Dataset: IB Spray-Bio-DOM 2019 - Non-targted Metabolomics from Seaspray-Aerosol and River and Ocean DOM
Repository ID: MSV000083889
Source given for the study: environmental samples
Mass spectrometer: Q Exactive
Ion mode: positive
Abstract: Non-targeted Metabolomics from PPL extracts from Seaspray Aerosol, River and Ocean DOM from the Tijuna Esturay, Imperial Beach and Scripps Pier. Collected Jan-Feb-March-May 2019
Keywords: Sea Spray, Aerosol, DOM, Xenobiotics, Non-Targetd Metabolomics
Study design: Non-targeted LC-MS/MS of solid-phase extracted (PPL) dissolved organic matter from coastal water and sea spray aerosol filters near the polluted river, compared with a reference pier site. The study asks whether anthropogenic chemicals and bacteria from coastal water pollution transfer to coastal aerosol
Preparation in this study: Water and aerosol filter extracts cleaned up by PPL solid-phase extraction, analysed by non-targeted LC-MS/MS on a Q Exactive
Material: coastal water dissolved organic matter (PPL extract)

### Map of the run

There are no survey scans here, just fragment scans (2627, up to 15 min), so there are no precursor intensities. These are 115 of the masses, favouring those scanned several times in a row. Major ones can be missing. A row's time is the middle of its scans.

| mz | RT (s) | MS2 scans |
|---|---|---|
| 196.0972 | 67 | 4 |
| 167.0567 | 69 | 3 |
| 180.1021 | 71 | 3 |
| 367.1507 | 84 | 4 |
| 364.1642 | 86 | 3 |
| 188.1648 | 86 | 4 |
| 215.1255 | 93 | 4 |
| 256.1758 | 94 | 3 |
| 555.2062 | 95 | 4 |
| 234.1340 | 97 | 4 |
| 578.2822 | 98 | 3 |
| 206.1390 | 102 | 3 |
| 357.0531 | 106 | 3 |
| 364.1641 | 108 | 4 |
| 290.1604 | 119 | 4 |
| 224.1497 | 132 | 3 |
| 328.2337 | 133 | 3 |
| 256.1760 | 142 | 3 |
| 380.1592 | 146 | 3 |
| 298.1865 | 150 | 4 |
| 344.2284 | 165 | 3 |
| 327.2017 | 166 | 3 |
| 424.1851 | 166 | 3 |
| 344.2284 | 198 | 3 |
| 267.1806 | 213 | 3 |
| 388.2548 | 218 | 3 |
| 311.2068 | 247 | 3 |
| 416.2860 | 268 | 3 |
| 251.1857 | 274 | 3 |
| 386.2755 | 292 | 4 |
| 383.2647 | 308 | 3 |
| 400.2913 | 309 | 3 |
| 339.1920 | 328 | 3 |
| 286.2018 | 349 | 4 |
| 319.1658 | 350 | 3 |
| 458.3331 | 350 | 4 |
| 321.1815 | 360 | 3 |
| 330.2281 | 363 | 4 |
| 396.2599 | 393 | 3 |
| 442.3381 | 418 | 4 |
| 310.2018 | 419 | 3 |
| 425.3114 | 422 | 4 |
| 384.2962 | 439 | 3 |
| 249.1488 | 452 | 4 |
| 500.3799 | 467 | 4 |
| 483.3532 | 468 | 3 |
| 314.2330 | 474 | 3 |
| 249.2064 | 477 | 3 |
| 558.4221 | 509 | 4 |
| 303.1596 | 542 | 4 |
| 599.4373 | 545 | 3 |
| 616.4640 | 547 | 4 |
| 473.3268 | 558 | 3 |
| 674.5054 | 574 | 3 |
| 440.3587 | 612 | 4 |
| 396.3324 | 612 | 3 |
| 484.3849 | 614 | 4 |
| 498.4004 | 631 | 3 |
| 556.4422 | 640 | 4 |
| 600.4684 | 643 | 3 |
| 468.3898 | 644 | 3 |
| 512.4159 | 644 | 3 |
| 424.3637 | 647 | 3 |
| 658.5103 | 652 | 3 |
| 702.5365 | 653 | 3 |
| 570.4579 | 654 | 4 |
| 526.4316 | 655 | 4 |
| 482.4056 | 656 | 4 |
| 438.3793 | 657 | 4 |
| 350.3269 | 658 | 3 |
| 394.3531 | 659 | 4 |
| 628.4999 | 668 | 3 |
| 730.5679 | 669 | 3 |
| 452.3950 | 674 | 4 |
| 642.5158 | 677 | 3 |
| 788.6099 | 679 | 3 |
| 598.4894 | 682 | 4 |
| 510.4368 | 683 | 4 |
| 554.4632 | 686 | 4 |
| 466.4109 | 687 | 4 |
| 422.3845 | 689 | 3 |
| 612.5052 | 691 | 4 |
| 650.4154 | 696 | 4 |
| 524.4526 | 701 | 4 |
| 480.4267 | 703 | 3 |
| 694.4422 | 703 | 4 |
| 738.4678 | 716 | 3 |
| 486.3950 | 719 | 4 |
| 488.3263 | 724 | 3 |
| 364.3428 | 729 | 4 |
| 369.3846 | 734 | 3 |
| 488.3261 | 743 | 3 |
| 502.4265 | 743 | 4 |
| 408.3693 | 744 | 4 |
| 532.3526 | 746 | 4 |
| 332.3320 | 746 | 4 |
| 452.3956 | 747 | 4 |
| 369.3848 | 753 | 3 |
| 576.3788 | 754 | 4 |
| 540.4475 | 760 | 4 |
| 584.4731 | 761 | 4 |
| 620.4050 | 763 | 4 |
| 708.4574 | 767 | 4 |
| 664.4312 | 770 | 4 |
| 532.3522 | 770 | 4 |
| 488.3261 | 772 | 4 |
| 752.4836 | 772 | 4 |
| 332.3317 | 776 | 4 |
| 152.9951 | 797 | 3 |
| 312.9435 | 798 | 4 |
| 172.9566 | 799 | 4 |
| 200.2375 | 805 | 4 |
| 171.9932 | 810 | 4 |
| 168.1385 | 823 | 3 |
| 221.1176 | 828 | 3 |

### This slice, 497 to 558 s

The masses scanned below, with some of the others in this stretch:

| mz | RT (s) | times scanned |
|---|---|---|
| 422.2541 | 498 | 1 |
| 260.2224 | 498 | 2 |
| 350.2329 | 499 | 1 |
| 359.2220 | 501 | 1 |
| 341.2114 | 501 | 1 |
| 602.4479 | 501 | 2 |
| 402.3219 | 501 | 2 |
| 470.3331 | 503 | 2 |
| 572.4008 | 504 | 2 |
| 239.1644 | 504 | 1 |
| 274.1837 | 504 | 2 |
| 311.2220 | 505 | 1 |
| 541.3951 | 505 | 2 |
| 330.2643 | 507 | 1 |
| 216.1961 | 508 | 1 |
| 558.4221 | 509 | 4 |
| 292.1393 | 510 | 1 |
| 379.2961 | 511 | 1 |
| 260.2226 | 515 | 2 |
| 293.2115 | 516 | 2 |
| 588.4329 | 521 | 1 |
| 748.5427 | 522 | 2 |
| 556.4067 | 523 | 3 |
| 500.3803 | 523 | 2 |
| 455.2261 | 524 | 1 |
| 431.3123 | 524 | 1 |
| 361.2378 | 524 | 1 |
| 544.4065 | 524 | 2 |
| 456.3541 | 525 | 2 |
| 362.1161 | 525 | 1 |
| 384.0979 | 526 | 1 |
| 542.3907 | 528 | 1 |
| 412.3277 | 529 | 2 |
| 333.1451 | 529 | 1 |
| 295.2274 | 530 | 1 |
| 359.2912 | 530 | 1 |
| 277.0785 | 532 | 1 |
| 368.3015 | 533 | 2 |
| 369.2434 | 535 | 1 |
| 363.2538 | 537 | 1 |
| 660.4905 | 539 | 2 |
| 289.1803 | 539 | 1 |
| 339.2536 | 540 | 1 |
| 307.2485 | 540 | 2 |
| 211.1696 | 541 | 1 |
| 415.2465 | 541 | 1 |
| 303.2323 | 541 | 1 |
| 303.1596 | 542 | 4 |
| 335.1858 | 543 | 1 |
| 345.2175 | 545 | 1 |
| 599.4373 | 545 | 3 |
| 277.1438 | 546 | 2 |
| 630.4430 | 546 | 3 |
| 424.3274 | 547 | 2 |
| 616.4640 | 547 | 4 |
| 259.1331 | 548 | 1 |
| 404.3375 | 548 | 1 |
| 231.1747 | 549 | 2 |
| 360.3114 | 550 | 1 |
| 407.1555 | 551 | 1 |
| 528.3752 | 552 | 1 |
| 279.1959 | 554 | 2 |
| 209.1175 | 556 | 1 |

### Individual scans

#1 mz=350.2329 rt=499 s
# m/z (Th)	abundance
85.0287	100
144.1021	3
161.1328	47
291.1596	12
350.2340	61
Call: Ion formula C20H32NO4+; adduct and structure open. (p = 1.00). Likely class: Fatty Acyls.
Peak assignments:
- 350.2340 C20H32NO4+ (precursor)
- 291.1596 C17H23O4+ (C3H9N lost)
- 161.1328 C12H17+
- 85.0287 C4H5O2+

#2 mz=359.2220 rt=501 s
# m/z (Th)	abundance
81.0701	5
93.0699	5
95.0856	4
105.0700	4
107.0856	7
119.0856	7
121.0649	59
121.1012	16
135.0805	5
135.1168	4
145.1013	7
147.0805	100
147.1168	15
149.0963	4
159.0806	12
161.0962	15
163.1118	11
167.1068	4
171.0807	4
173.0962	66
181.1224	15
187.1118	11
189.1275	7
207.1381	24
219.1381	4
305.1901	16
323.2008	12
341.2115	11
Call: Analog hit: Methandrostenolone | CC12C=CC(=O)C=C1CCC1C2CCC2(C)C1CCC2(C)O | [M+H]+ | delta +58.0055 | +C2H2O2. Likely C22H30O4, observed as [M+H]+. The scaffold is a hypothesis.
Peak assignments:
- 341.2115 C22H29O3+ (H2O lost)
- 219.1381 C14H19O2+
- 207.1381 C13H19O2+
- 187.1118 C13H15O+
- 181.1224 C11H17O2+
- 173.0962 C12H13O+
- 167.1068 C10H15O2+
- 161.0962 C11H13O+
- 159.0806 C11H11O+
- 147.1168 C11H15+
- 147.0805 C10H11O+
- 135.1168 C10H15+
- 135.0805 C9H11O+
- 121.1012 C9H13+
- 121.0649 C8H9O+
- 119.0856 C9H11+
- 107.0856 C8H11+
- 105.0700 C8H9+
- 95.0856 C7H11+
- 93.0699 C7H9+
- 81.0701 C6H9+

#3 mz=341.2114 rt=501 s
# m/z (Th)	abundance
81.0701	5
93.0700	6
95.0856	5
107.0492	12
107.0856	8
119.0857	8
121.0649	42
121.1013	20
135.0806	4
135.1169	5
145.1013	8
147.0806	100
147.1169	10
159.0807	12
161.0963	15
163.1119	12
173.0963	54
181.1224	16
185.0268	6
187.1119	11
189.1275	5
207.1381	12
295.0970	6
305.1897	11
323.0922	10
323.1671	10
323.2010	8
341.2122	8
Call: Comes out with scan 2, and together they fit one molecule, C22H30O4, as [M+H]+ there and [M+H-H2O]+ here. So this ion is probably C22H29O3+.
Peak assignments:
- 341.2122 C22H29O3+ (precursor)
- 323.2010 C22H27O2+ (H2O lost)
- 305.1897 C22H25O+ (2 H2O lost)
- 207.1381 C13H19O2+
- 189.1275 C13H17O+
- 187.1119 C13H15O+
- 181.1224 C11H17O2+
- 173.0963 C12H13O+
- 163.1119 C11H15O+
- 161.0963 C11H13O+
- 159.0807 C11H11O+
- 147.1169 C11H15+
- 147.0806 C10H11O+
- 145.1013 C11H13+
- 135.1169 C10H15+
- 135.0806 C9H11O+
- 121.1013 C9H13+
- 121.0649 C8H9O+
- 119.0857 C9H11+
- 107.0856 C8H11+
- 107.0492 C7H7O+
- 95.0856 C7H11+
- 93.0700 C7H9+
- 81.0701 C6H9+

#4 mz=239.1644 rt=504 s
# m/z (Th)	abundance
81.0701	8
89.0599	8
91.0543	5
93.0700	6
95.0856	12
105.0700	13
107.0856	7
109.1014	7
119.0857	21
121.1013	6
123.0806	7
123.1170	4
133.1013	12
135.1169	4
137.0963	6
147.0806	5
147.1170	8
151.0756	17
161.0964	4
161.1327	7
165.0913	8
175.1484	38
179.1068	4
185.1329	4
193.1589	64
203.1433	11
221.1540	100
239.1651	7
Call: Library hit: 3,4-Dimethyl-5-pentyl-2-furanpropanoic acid; C14H22O3; [M+H]+; CCCCCc1oc(CCC(=O)O)c(C)c1C. Compound class: Fatty Acyls.
Peak assignments:
- 239.1651 C14H23O3+ (precursor)
- 221.1540 C14H21O2+ (H2O lost)
- 203.1433 C14H19O+ (2 H2O lost)
- 193.1589 C13H21O+ (CH2O2 lost)
- 175.1484 C13H19+ (CH2O2 + H2O lost)
- 165.0913 C10H13O2+ (C4H10O lost)
- 151.0756 C9H11O2+ (C5H12O lost)
- 147.1170 C11H15+ (C3H8O3 lost)
- 137.0963 C9H13O+
- 123.1170 C9H15+
- 123.0806 C8H11O+
- 119.0857 C9H11+
- 109.1014 C8H13+
- 107.0856 C8H11+
- 105.0700 C8H9+
- 95.0856 C7H11+
- 93.0700 C7H9+
- 91.0543 C7H7+
- 81.0701 C6H9+

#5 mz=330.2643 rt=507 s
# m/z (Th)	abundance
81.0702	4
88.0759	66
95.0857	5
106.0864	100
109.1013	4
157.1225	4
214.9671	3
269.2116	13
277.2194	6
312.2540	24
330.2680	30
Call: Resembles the [M+H]+ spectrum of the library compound (O=C(CCCCCCCCCO)N(CCO)CCO, m/z 276.2169); the precursor differs by +C4H6. That gives C18H35NO4 ([M+H]+). The formula is firmer than the structure.
Peak assignments:
- 330.2680 C18H36NO4+ (precursor)
- 312.2540 C18H34NO3+ (H2O lost)
- 269.2116 C16H29O3+ (C2H7NO lost)
- 109.1013 C8H13+
- 106.0864 C4H12NO2+
- 95.0857 C7H11+
- 88.0759 C4H10NO+
- 81.0702 C6H9+

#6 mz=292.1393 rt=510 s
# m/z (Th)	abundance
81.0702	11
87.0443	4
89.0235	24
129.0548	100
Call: Ion formula C12H22NO7+; adduct and structure open. (p = 1.00). Likely class: Carboxylic acids and derivatives.
Peak assignments:
- 129.0548 C6H9O3+
- 89.0235 C3H5O3+
- 81.0702 C6H9+

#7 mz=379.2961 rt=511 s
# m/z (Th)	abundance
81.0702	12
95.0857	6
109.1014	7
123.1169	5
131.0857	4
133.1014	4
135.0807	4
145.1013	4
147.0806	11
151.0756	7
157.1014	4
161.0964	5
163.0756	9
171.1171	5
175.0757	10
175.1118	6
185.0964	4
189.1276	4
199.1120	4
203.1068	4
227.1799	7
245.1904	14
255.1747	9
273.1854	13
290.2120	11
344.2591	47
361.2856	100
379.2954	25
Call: Ion C22H39N2O3+, likely [M+H]+ of C22H38N2O3; structure open. (p = 0.90).
Peak assignments:
- 379.2954 C22H39N2O3+ (precursor)
- 361.2856 C22H37N2O2+ (H2O lost)
- 344.2591 C22H34NO2+ (H2O + NH3 lost)
- 290.2120 C18H28NO2+ (C4H11NO lost)
- 245.1904 C17H25O+
- 203.1068 C13H15O2+
- 185.0964 C13H13O+
- 175.1118 C12H15O+
- 175.0757 C11H11O2+
- 171.1171 C13H15+
- 163.0756 C10H11O2+
- 161.0964 C11H13O+
- 157.1014 C12H13+
- 151.0756 C9H11O2+
- 147.0806 C10H11O+
- 135.0807 C9H11O+
- 123.1169 C9H15+
- 109.1014 C8H13+
- 95.0857 C7H11+
- 81.0702 C6H9+

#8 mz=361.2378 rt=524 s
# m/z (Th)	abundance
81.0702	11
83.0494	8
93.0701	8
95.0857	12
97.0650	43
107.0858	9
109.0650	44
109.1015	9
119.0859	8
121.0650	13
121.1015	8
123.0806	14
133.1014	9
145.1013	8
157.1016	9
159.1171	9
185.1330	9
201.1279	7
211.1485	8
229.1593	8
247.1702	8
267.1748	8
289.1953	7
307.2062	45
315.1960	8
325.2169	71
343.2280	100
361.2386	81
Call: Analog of Testololactone (CC12CCC3C(CC=C4CC(=O)CCC43C)C1CCC(=O)O2); mass difference +58.0419, +C3H6O. Likely C22H32O4, observed as [M+H]+. The scaffold is a hypothesis.
Peak assignments:
- 361.2386 C22H33O4+ (precursor)
- 343.2280 C22H31O3+ (H2O lost)
- 325.2169 C22H29O2+ (2 H2O lost)
- 307.2062 C22H27O+ (3 H2O lost)
- 267.1748 C19H23O+
- 247.1702 C16H23O2+
- 229.1593 C16H21O+
- 201.1279 C14H17O+
- 185.1330 C14H17+
- 159.1171 C12H15+
- 157.1016 C12H13+
- 145.1013 C11H13+
- 123.0806 C8H11O+
- 121.1015 C9H13+
- 121.0650 C8H9O+
- 119.0859 C9H11+
- 109.0650 C7H9O+
- 107.0858 C8H11+
- 97.0650 C6H9O+
- 95.0857 C7H11+
- 93.0701 C7H9+
- 83.0494 C5H7O+
- 81.0702 C6H9+

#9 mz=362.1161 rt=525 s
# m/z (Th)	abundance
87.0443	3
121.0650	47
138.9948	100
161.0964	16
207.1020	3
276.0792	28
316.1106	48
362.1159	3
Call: bezafibrate, C19H20ClNO4, [M+H]+, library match (level 2). SMILES c1cc(OC(C)(C)C(=O)O)ccc1CCNC(=O)c1ccc(Cl)cc1. Belongs to Benzenoids / Benzene and substituted derivatives.
Peak assignments:
- 362.1159 C19H21ClNO4+ (precursor)
- 316.1106 C18H19ClNO2+ (CH2O2 lost)
- 276.0792 C15H15ClNO2+ from *Oc1ccc(CCNC(=O)c2ccc(Cl)cc2)cc1
- 207.1020 C12H15O3+ from *CCc1ccc(OC(C)(C)C(=O)O)cc1
- 161.0964 C11H13O+
- 138.9948 C7H4ClO+ from *C(=O)c1ccc(Cl)cc1
- 121.0650 C8H9O+
- 87.0443 C4H7O2+ from *C(C)(C)C(=O)O

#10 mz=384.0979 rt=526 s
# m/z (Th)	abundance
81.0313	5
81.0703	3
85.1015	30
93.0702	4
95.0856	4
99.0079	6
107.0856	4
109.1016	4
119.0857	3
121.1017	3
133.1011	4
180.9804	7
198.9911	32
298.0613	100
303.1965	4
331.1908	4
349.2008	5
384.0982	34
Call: Appears at about the same time as scan 9, and together they fit one molecule, C19H20ClNO4, as [M+H]+ there and [M+Na]+ here. Tentatively bezafibrate, CC(C)(Oc1ccc(CCNC(=O)c2ccc(Cl)cc2)cc1)C(=O)O (C19H20ClNO4, [M+Na]+). (p = 0.61). Likely class: Benzene and substituted derivatives.
Ranked candidates for C19H20ClNO4 [M+Na]+:
- bezafibrate, CC(C)(Oc1ccc(CCNC(=O)c2ccc(Cl)cc2)cc1)C(=O)O, p=61%
- 2-[4-[2-[(4-chlorobenzoyl)amino]ethyl]phenoxy]butanoic acid, CCC(Oc1ccc(CCNC(=O)c2ccc(Cl)cc2)cc1)C(=O)O, p=3%
- not listed, p=36%
Peak assignments:
- 384.0982 C19H20ClNNaO4+ (precursor)
- 298.0613 C15H14ClNNaO2+ (C4H6O2 lost)
- 99.0079 C4H3O3+
- 95.0856 C7H11+
- 85.1015 C6H13+
- 81.0313 C3H6NaO+

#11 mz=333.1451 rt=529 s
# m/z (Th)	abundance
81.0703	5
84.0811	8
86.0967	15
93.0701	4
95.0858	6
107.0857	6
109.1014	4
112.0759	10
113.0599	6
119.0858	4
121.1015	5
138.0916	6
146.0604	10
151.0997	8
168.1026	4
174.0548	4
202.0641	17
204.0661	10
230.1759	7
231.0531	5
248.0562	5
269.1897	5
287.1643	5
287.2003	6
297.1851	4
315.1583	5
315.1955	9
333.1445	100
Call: Low-mass fragments fit 168.1026 C9H14NO2+, 138.0916 C8H12NO+, 121.1015 C9H13+, 119.0858 C9H11+, 113.0599 C6H9O2+, 112.0759 C6H10NO+, 109.1014 C8H13+, 107.0857 C8H11+, 95.0858 C7H11+, 93.0701 C7H9+, 86.0967 C5H12N+, 84.0811 C5H10N+, 81.0703 C6H9+.

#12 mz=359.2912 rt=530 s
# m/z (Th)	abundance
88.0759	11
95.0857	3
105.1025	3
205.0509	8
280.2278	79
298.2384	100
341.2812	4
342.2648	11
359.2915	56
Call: Ion C19H39N2O4+, likely [M+H]+ of C19H38N2O4; structure open. (p = 0.98).
Peak assignments:
- 359.2915 C19H39N2O4+ (precursor)
- 342.2648 C19H36NO4+ (NH3 lost)
- 298.2384 C17H32NO3+ (C2H7NO lost)
- 280.2278 C17H30NO2+
- 88.0759 C4H10NO+

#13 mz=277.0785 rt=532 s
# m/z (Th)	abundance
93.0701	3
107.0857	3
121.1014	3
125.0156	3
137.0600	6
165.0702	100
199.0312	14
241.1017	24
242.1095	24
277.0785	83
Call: Ion formula C19H14Cl+; adduct and structure open. (p = 0.99).
Peak assignments:
- 277.0785 C19H14Cl+ (precursor)
- 242.1095 C19H14+•
- 241.1017 C19H13+ (HCl lost)
- 199.0312 C13H8Cl+ (C6H6 lost)
- 165.0702 C13H9+

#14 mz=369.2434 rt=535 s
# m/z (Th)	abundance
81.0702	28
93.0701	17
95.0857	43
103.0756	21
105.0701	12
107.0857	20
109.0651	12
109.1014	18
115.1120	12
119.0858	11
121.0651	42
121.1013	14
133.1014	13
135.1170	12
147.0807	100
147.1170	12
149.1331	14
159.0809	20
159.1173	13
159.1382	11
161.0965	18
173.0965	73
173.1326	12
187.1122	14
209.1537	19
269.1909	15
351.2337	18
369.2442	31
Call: Ion formula C24H33O3+; adduct and structure open. (p = 1.00).
Peak assignments:
- 369.2442 C24H33O3+ (precursor)
- 269.1909 C19H25O+
- 209.1537 C13H21O2+
- 187.1122 C13H15O+
- 173.1326 C13H17+
- 173.0965 C12H13O+
- 161.0965 C11H13O+
- 159.1382 C9H19O2+
- 159.1173 C12H15+
- 159.0809 C11H11O+
- 149.1331 C11H17+
- 147.1170 C11H15+
- 147.0807 C10H11O+
- 135.1170 C10H15+
- 121.1013 C9H13+
- 121.0651 C8H9O+
- 119.0858 C9H11+
- 115.1120 C7H15O+
- 109.1014 C8H13+
- 109.0651 C7H9O+
- 107.0857 C8H11+
- 105.0701 C8H9+
- 103.0756 C5H11O2+
- 95.0857 C7H11+
- 93.0701 C7H9+
- 81.0702 C6H9+

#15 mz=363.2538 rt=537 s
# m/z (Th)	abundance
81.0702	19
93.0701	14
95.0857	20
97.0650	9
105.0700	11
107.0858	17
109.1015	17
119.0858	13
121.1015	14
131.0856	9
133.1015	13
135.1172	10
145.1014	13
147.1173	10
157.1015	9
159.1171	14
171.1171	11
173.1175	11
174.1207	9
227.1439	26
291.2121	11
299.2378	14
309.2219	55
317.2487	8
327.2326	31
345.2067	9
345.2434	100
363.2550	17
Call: Ion formula C22H35O4+; adduct and structure open. (p = 1.00). Likely class: Steroids and steroid derivatives.
Ranked candidates for C22H34O4 [M+H]+:
- CC1C(=O)OC2CC3C4CCC5CC(O)C(O)CC5(C)C4CCC3(C)C21, p=6%
- CC(C(=O)O)C1CCC2C3CCC4CC(O)CCC4(C)C3C(=O)CC12C, p=4%
- not listed, p=90%
Peak assignments:
- 363.2550 C22H35O4+ (precursor)
- 345.2434 C22H33O3+ (H2O lost)
- 327.2326 C22H31O2+ (2 H2O lost)
- 317.2487 C21H33O2+ (CH2O2 lost)
- 309.2219 C22H29O+ (3 H2O lost)
- 299.2378 C21H31O+ (CH2O2 + H2O lost)
- 291.2121 C22H27+
- 173.1175 C9H17O3+
- 171.1171 C13H15+
- 159.1171 C12H15+
- 157.1015 C12H13+
- 147.1173 C11H15+
- 145.1014 C11H13+
- 135.1172 C10H15+
- 131.0856 C10H11+
- 121.1015 C9H13+
- 119.0858 C9H11+
- 109.1015 C8H13+
- 107.0858 C8H11+
- 105.0700 C8H9+
- 97.0650 C6H9O+
- 95.0857 C7H11+
- 93.0701 C7H9+
- 81.0702 C6H9+

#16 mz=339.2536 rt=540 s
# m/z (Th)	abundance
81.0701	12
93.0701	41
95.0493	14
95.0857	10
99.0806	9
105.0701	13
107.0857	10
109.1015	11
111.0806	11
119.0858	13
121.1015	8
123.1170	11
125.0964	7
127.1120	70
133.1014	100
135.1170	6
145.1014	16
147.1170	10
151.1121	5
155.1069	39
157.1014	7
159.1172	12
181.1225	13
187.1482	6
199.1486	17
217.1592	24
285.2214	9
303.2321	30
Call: Ion formula C20H35O4+; adduct and structure open. (p = 0.99).
Peak assignments:
- 303.2321 C20H31O2+ (2 H2O lost)
- 285.2214 C20H29O+ (3 H2O lost)
- 181.1225 C11H17O2+
- 159.1172 C12H15+
- 157.1014 C12H13+
- 155.1069 C9H15O2+
- 151.1121 C10H15O+
- 147.1170 C11H15+
- 145.1014 C11H13+
- 135.1170 C10H15+
- 127.1120 C8H15O+
- 125.0964 C8H13O+
- 123.1170 C9H15+
- 121.1015 C9H13+
- 119.0858 C9H11+
- 111.0806 C7H11O+
- 109.1015 C8H13+
- 107.0857 C8H11+
- 105.0701 C8H9+
- 99.0806 C6H11O+
- 95.0857 C7H11+
- 95.0493 C6H7O+
- 93.0701 C7H9+
- 81.0701 C6H9+

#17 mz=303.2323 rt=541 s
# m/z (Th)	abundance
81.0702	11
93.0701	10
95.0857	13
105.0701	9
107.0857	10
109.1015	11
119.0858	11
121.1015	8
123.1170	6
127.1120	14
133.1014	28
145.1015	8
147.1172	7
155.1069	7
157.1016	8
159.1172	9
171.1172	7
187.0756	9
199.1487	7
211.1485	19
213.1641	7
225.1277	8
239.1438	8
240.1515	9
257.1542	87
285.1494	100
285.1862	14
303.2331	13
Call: Ion formula C20H31O2+; adduct and structure open. Some main peaks are unassigned, so the spectrum may be mixed.

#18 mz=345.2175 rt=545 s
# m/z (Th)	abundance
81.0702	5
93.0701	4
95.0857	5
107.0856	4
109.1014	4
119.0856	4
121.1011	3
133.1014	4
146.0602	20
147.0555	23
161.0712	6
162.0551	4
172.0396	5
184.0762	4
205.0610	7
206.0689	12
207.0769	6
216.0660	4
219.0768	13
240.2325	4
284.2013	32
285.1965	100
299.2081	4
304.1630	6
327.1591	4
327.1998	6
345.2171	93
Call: Ion C20H29N2O3+, likely [M+H]+ of C20H28N2O3; structure open. (p = 0.83).
Peak assignments:
- 345.2171 C20H29N2O3+ (precursor)
- 285.1965 C18H25N2O+ (C2H4O2 lost)
- 284.2013 C19H26NO+ (CH3NO2 lost)
- 219.0768 C11H11N2O3+
- 216.0660 C12H10NO3+
- 207.0769 C10H11N2O3+
- 206.0689 C10H10N2O3+•
- 205.0610 C10H9N2O3+
- 172.0396 C10H6NO2+
- 161.0712 C9H9N2O+
- 147.0555 C8H7N2O+
- 146.0602 C9H8NO+
- 95.0857 C7H11+
- 93.0701 C7H9+
- 81.0702 C6H9+

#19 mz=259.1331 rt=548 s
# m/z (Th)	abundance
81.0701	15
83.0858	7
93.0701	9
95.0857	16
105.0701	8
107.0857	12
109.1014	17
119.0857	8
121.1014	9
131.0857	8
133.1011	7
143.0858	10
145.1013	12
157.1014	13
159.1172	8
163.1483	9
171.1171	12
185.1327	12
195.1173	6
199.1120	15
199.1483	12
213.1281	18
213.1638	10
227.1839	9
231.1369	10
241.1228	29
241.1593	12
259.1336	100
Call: Ion formula C16H19O3+; adduct and structure open. (p = 1.00).
Peak assignments:
- 259.1336 C16H19O3+ (precursor)
- 241.1228 C16H17O2+ (H2O lost)
- 213.1281 C15H17O+ (CH2O2 lost)
- 199.1120 C14H15O+ (C2H4O2 lost)
- 195.1173 C15H15+ (CH2O2 + H2O lost)
- 185.1327 C14H17+ (C2H2O3 lost)
- 171.1171 C13H15+ (C3H4O3 lost)
- 159.1172 C12H15+
- 157.1014 C12H13+
- 145.1013 C11H13+
- 143.0858 C11H11+
- 131.0857 C10H11+
- 121.1014 C9H13+
- 119.0857 C9H11+
- 109.1014 C8H13+
- 107.0857 C8H11+
- 105.0701 C8H9+
- 95.0857 C7H11+
- 93.0701 C7H9+
- 83.0858 C6H11+
- 81.0701 C6H9+

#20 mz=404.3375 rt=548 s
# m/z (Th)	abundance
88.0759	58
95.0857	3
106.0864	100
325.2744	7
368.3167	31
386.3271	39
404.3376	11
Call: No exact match. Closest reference: a known compound, CC(CCC(=O)N(CCO)CCO)C1CCC2C3CCC4CC(O)CCC4(C)C3CC(O)C12C ([M+H]+ 480.3684), shifted by -76.0313 (-C6H4). Formula C22H45NO5, [M+H]+. Treat the relationship as a lead only.
Peak assignments:
- 404.3376 C22H46NO5+ (precursor)
- 386.3271 C22H44NO4+ (H2O lost)
- 368.3167 C22H42NO3+ (2 H2O lost)
- 106.0864 C4H12NO2+
- 95.0857 C7H11+
- 88.0759 C4H10NO+

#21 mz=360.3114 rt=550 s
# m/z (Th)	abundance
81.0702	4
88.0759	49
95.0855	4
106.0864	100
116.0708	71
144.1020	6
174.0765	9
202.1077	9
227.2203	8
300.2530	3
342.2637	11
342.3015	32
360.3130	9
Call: Ion C20H42NO4+, likely [M+H]+ of C20H41NO4; structure open. (p = 0.93). Likely class: Fatty Acyls.
Ranked candidates for C20H41NO4 [M+H]+:
- 16-hydroxy-N,N-bis(2-hydroxyethyl)hexadecanamide, O=C(CCCCCCCCCCCCCCCO)N(CCO)CCO, p=51%
- not listed, p=49%
Peak assignments:
- 360.3130 C20H42NO4+ (precursor)
- 342.3015 C20H40NO3+ (H2O lost)
- 144.1020 C7H14NO2+
- 116.0708 C5H10NO2+
- 106.0864 C4H12NO2+
- 88.0759 C4H10NO+

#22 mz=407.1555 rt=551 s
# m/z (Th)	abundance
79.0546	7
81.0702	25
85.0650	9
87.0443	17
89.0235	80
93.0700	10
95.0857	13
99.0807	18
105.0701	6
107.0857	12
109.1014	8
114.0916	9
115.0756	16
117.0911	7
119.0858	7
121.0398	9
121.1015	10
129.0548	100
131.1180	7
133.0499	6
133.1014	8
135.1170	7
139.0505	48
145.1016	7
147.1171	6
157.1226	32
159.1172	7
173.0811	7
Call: Tentative composition C17H27O11+. (p = 0.56).
Ranked candidates for C17H26O11 [M+H]+:
- C=CCOC(=O)OCCOCCOC(=O)OCCOCCOC(=O)OCC=C (in silico), p=12%
- not listed, p=88%
Peak assignments:
- 173.0811 C8H13O4+
- 159.1172 C12H15+
- 157.1226 C9H17O2+
- 147.1171 C11H15+
- 145.1016 C11H13+
- 135.1170 C10H15+
- 133.0499 C5H9O4+
- 129.0548 C6H9O3+
- 121.1015 C9H13+
- 119.0858 C9H11+
- 117.0911 C6H13O2+
- 115.0756 C6H11O2+
- 109.1014 C8H13+
- 107.0857 C8H11+
- 105.0701 C8H9+
- 99.0807 C6H11O+
- 95.0857 C7H11+
- 93.0700 C7H9+
- 89.0235 C3H5O3+
- 87.0443 C4H7O2+
- 85.0650 C5H9O+
- 81.0702 C6H9+
- 79.0546 C6H7+

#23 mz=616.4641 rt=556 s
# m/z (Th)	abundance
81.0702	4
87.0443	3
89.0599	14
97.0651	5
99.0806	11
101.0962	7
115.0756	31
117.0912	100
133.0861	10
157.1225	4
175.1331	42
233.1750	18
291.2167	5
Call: [M+NH4]+ of C30H62O11: PPG (10), CC(O)COC(C)COC(C)COC(C)COC(C)COC(C)COC(C)COC(C)COC(C)COC(C)CO, or an isomer much like it. (p = 0.93).
Ranked candidates for C30H62O11 [M+NH4]+:
- PPG (10), CC(O)COC(C)COC(C)COC(C)COC(C)COC(C)COC(C)COC(C)COC(C)COC(C)CO, p=47%
- CC(O)COC(C)COC(C)COC(C)COC(C)COCC(C)OCC(C)OCC(C)OCC(C)OCC(C)O, p=10%
- not listed, p=43%
Peak assignments:
- 291.2167 C15H31O5+
- 233.1750 C12H25O4+
- 175.1331 C9H19O3+
- 157.1225 C9H17O2+
- 117.0912 C6H13O2+
- 115.0756 C6H11O2+
- 101.0962 C6H13O+
- 99.0806 C6H11O+
- 97.0651 C6H9O+
- 89.0599 C4H9O2+
- 81.0702 C6H9+

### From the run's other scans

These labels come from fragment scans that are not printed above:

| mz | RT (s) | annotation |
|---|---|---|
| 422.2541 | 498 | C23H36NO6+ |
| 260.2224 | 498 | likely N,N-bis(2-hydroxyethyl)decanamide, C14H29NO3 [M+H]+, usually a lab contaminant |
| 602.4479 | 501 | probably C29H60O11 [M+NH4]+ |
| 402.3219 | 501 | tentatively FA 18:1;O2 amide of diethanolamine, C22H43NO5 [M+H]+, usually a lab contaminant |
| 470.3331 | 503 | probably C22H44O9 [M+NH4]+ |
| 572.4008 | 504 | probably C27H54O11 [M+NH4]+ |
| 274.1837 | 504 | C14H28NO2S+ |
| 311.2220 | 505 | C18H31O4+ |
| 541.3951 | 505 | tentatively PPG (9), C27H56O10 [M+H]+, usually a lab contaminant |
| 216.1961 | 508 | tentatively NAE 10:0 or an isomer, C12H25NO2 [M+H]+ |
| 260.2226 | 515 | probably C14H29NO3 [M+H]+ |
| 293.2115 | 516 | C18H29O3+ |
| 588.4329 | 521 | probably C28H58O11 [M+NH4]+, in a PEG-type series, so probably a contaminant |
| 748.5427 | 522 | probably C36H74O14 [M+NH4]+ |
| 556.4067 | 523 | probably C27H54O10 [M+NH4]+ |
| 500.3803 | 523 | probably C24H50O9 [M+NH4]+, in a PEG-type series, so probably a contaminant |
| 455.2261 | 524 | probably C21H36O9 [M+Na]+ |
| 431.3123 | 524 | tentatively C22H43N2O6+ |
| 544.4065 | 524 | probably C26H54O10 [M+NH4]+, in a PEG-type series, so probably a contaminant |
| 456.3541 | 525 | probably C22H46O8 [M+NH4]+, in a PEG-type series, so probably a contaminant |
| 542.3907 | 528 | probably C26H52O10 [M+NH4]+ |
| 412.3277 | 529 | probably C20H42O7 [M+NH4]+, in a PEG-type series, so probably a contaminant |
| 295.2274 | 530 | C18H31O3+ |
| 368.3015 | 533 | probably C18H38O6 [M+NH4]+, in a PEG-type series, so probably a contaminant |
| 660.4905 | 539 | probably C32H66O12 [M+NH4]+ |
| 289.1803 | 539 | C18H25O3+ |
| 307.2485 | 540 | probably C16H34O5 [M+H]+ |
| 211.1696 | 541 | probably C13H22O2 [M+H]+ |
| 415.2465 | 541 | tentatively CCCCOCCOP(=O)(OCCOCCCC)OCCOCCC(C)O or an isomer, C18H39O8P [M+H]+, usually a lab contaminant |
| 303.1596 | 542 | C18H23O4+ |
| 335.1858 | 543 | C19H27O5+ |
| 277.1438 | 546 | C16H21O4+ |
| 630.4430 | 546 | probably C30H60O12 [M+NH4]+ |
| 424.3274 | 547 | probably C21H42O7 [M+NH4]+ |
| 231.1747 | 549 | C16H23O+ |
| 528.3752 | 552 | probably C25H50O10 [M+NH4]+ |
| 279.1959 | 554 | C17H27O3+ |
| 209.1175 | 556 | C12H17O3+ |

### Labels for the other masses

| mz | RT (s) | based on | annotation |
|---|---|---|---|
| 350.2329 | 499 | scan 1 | C20H32NO4+ |
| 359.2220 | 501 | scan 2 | probably C22H30O4 [M+H]+ |
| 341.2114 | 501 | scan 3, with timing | probably [M+H-H2O]+ of the molecule that gives 359.2220 (C22H30O4) |
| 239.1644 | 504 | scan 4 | putatively 3,4-Dimethyl-5-pentyl-2-furanpropanoic acid, C14H22O3 [M+H]+ |
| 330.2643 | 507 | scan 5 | probably C18H35NO4 [M+H]+ |
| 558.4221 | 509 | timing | probably [M+NH4]+ of the molecule that gives 541.3951 (tentatively PPG (9)), usually a lab contaminant |
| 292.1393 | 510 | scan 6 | C12H22NO7+ |
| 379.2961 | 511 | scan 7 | probably C22H38N2O3 [M+H]+ |
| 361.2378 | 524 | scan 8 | probably C22H32O4 [M+H]+ |
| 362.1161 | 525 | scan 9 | putatively bezafibrate, C19H20ClNO4 [M+H]+ |
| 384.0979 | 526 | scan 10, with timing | probably [M+Na]+ of the molecule that gives 362.1161 (putatively bezafibrate) |
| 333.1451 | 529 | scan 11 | not assigned |
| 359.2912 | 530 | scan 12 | probably C19H38N2O4 [M+H]+ |
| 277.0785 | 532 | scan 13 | C19H14Cl+ |
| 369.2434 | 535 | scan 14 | C24H33O3+ |
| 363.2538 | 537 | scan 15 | C22H35O4+ |
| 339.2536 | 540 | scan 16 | C20H35O4+ |
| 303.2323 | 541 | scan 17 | probably C20H31O2+ (the spectrum may be mixed) |
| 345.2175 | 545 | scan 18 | probably C20H28N2O3 [M+H]+ |
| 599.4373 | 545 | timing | probably [M+H]+ of the molecule that gives 616.4640 (PPG (10) or an isomer), usually a lab contaminant |
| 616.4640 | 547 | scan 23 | PPG (10) or an isomer, C30H62O11 [M+NH4]+, usually a lab contaminant |
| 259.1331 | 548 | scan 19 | C16H19O3+ |
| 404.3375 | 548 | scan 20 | probably C22H45NO5 [M+H]+ |
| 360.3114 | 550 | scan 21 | probably C20H41NO4 [M+H]+ |
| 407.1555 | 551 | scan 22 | tentatively C17H27O11+ |

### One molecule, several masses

- At 501 s, 2 masses probably come from one molecule, C22H30O4: 359.2220 [M+H]+ and 341.2114 [M+H-H2O]+.
- At 505 s, 2 masses probably come from one molecule, tentatively PPG (9) (C27H56O10), usually a lab contaminant: 541.3951 [M+H]+ and 558.4221 [M+NH4]+.
- At 525 s, 2 masses probably come from one molecule, putatively bezafibrate (C19H20ClNO4): 362.1161 [M+H]+ and 384.0979 [M+Na]+.
- At 547 s, 2 masses probably come from one molecule, PPG (10) or an isomer (C30H62O11), usually a lab contaminant: 616.4640 [M+NH4]+ and 599.4373 [M+H]+.